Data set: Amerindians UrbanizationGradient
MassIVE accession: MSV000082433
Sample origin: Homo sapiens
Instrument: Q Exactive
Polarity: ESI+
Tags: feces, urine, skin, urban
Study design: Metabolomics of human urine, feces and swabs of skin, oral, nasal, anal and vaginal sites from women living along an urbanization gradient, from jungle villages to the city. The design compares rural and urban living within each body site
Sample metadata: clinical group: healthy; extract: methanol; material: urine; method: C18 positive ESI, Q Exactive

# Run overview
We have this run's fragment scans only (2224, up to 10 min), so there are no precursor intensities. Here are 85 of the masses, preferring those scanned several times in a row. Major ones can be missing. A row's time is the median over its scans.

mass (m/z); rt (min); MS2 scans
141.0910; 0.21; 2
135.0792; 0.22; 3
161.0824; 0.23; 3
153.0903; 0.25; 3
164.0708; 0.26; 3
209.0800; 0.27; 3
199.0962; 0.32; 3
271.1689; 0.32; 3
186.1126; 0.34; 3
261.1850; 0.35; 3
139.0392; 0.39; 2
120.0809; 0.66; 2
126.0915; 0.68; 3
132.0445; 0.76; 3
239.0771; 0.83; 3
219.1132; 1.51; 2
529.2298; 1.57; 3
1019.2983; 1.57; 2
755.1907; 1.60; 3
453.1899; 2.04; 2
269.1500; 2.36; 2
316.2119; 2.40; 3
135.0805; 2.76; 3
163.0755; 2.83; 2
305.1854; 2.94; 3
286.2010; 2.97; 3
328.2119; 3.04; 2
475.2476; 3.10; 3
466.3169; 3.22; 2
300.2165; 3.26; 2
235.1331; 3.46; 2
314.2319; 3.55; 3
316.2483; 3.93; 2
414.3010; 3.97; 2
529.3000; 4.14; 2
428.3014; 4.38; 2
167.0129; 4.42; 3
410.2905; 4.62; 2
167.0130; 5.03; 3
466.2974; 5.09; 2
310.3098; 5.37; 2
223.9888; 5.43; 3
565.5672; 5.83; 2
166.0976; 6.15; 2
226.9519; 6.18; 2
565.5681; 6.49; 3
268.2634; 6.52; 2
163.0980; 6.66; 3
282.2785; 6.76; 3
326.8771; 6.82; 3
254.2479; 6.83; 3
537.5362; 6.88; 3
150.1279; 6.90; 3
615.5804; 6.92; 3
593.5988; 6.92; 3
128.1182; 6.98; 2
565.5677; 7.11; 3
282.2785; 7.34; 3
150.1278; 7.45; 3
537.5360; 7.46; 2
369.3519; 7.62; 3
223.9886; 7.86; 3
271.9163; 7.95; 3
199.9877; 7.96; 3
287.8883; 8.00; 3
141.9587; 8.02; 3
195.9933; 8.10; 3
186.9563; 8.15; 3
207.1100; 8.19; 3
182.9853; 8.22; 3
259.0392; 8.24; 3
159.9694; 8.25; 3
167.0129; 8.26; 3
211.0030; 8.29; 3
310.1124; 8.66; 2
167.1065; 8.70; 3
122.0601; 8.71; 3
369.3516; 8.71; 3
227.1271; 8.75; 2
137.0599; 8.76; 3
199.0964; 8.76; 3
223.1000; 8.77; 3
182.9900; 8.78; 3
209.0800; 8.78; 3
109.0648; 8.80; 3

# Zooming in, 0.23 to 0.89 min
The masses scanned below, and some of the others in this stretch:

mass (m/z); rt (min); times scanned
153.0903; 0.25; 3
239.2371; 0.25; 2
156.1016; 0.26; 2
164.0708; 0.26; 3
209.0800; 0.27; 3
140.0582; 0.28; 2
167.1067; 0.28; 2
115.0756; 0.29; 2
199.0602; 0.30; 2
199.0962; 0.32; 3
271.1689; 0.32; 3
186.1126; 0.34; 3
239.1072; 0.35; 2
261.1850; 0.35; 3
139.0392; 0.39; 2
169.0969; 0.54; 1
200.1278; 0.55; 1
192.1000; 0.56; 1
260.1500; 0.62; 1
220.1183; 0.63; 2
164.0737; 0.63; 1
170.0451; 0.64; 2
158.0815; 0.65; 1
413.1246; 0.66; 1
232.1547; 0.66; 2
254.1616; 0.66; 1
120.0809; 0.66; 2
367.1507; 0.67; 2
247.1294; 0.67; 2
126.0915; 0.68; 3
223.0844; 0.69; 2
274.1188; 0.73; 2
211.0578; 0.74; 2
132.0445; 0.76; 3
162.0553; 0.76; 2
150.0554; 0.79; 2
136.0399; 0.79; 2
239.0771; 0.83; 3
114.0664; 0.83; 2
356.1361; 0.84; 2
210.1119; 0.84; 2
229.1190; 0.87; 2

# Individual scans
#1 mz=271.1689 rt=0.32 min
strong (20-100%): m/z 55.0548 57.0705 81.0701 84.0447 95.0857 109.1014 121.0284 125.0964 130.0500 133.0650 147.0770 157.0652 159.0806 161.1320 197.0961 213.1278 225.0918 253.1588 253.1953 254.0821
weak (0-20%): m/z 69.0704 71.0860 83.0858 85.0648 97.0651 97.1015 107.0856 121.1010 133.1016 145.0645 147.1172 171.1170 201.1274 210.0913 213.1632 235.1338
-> Tentative composition C18H23O2+. Confidence 0.80.

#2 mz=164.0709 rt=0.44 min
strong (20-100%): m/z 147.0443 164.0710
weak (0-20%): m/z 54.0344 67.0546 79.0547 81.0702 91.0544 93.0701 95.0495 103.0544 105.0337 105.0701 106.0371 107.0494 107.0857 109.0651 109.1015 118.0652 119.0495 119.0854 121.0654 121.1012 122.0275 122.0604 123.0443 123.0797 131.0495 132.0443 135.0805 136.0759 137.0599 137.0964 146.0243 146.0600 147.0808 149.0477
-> Composition C9H10NO2+; not identified further. Confidence 1.00.

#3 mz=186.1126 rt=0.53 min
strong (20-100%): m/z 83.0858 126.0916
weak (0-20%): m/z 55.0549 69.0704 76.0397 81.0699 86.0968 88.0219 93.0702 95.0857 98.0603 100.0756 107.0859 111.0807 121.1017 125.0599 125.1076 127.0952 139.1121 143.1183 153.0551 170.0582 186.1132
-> Composition C9H16NO3+; not identified further. Confidence 0.99.

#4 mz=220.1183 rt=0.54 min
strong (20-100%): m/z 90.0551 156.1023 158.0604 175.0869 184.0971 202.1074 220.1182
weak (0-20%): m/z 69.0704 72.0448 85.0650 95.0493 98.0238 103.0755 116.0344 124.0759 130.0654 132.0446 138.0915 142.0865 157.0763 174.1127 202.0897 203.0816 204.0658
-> C9H17NO5, seen as [M+H]+; assigned to pantothenic acid, CC(C)(CO)C(O)C(=O)NCCC(=O)O. Confidence 0.94.
Possible structures for C9H17NO5 [M+H]+ (probability): pantothenic acid, CC(C)(CO)C(O)C(=O)NCCC(=O)O 0.94; something else 0.06

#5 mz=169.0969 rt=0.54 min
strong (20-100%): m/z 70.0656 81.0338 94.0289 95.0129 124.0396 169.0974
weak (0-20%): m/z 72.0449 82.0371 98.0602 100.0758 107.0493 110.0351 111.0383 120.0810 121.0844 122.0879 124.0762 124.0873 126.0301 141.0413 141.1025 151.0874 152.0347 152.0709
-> C8H13N2O2+; most likely C8H12N2O2 as [M+H]+. No structure assigned. Confidence 0.89.
Possible structures for C8H12N2O2 [M+H]+ (probability): N-(3-aminopropyl)furan-2-carboxamide, NCCCNC(=O)c1ccco1 0.44; Cyclo(-Ala-Pro), CC1N=C(O)C2CCCN2C1=O 0.15; something else 0.41

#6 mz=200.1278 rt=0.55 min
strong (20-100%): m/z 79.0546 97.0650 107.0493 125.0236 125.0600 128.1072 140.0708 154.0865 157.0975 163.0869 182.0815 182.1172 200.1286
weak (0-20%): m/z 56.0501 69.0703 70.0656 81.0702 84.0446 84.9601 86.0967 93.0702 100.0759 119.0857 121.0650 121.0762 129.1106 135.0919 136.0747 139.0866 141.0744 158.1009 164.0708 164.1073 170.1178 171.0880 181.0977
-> Composition C10H18NO3+; not identified further. Confidence 0.99.

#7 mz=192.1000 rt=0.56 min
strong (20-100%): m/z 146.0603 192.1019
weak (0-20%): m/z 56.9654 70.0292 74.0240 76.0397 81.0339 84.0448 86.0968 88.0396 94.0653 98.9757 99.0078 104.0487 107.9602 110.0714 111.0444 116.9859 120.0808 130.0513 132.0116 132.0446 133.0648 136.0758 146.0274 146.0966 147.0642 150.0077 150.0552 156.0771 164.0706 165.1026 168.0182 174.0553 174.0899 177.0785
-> By mass alone: 94.0653 C6H8N+, 86.0968 C5H12N+, 84.0448 C4H6NO+, 81.0339 C5H5O+, 70.0292 C3H4NO+. No confident formula. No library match.

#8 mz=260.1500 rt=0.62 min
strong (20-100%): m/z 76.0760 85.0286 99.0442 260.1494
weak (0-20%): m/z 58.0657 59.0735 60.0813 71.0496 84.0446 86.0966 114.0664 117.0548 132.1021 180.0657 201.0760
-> CAR 5:1;O, C12H21NO5, [M+H]+; acylcarnitine by its class-specific fragments. The places of the oxygens and of any double bond are not determined.

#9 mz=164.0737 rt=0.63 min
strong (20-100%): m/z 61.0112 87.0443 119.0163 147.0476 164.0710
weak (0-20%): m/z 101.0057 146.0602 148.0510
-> Composition C6H14NO2S+; not identified further. Confidence 1.00. Likely class: Carboxylic acids and derivatives.

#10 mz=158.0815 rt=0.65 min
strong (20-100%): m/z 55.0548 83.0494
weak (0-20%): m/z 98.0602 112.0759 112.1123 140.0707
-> Composition C7H12NO3+; not identified further. Confidence 1.00.

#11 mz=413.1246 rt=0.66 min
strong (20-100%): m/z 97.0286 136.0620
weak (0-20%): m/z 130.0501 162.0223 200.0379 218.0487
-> C15H21N6O6S+; most likely C15H20N6O6S as [M+H]+. No structure assigned. Confidence 0.99.
Possible structures for C15H20N6O6S [M+H]+ (probability): CC(=O)NC(CSCC1OC(n2cnc3c(N)ncnc32)C(O)C1O)C(=O)O (in silico) 0.22; something else 0.78

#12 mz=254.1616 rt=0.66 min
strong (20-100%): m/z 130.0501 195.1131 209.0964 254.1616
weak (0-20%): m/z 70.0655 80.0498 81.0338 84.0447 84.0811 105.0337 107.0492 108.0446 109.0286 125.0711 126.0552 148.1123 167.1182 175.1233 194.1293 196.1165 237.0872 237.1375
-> Tentative composition C11H20N5O2+. The call may need more than this one scan. Confidence 0.52.
Possible structures for C11H19N5O2 [M+H]+ (probability): Verpacamide A, NC(N)=NCCCC1NC(=O)C2CCCN2C1=O 0.25; something else 0.75

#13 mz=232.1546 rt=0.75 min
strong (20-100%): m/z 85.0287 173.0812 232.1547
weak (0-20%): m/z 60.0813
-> acylcarnitine; CAR 4:0; C11H21NO4; [M+H]+.

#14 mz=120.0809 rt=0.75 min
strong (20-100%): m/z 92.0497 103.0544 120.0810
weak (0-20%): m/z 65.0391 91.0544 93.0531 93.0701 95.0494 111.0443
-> Composition C8H10N+; not identified further. May be an in-source fragment. Confidence 1.00.

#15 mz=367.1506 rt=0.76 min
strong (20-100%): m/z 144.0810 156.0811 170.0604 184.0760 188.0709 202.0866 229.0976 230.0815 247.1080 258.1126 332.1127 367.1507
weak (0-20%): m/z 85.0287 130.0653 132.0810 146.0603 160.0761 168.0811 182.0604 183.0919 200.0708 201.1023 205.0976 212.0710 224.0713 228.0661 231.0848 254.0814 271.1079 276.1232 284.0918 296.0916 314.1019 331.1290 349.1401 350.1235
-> Ion C17H23N2O7+; neutral C17H22N2O7, RDBE 8; structure open.

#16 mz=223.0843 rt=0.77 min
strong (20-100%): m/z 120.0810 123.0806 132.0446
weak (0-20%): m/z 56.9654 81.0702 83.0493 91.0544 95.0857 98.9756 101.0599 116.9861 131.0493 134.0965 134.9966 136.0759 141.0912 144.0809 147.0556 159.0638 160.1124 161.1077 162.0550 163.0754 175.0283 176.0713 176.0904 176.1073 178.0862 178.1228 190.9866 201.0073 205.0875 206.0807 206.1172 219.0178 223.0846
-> Tentative composition C9H16KN2O2+. This ion alone may not settle the call. Confidence 0.58.

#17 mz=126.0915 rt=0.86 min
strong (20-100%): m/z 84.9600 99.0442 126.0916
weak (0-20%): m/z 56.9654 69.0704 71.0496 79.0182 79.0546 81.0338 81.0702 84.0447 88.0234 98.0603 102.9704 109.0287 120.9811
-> Losses from the precursor: C2H4 to 98.0603, C2H7N to 81.0338. Composition C7H12NO+; not identified further. This scan alone may not settle the call. Some main peaks are unassigned, so the spectrum may be mixed.

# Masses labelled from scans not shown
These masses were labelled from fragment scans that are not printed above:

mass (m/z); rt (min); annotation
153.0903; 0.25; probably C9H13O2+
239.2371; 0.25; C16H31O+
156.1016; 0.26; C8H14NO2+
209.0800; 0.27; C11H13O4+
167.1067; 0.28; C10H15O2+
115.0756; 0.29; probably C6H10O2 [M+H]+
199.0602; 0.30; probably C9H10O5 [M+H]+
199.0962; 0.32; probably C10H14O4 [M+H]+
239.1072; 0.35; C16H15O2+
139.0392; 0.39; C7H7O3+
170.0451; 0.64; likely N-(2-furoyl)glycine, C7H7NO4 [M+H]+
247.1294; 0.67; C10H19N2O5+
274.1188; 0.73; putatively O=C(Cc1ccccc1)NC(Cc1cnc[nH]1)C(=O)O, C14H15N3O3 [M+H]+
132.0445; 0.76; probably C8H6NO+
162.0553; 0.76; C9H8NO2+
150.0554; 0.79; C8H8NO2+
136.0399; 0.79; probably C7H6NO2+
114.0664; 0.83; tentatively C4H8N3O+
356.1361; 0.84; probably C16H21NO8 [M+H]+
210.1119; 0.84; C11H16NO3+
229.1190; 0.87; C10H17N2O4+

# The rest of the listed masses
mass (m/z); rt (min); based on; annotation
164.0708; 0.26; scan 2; C9H10NO2+
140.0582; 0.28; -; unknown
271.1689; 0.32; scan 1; tentatively C18H23O2+
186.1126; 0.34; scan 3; C9H16NO3+
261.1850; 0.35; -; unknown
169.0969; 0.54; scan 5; probably C8H12N2O2 [M+H]+
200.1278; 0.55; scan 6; C10H18NO3+
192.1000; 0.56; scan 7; unknown
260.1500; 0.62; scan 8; CAR 5:1;O, C12H21NO5 [M+H]+
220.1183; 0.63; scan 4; pantothenic acid, C9H17NO5 [M+H]+
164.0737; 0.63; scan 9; C6H14NO2S+
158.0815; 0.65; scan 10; C7H12NO3+
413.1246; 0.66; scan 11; probably C15H20N6O6S [M+H]+
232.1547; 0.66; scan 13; CAR 4:0, C11H21NO4 [M+H]+
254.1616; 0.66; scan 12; tentatively C11H20N5O2+
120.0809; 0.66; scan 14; C8H10N+
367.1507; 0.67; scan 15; C17H23N2O7+
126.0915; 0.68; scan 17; probably C7H12NO+ (the spectrum may be mixed)
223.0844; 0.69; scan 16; tentatively C9H16KN2O2+
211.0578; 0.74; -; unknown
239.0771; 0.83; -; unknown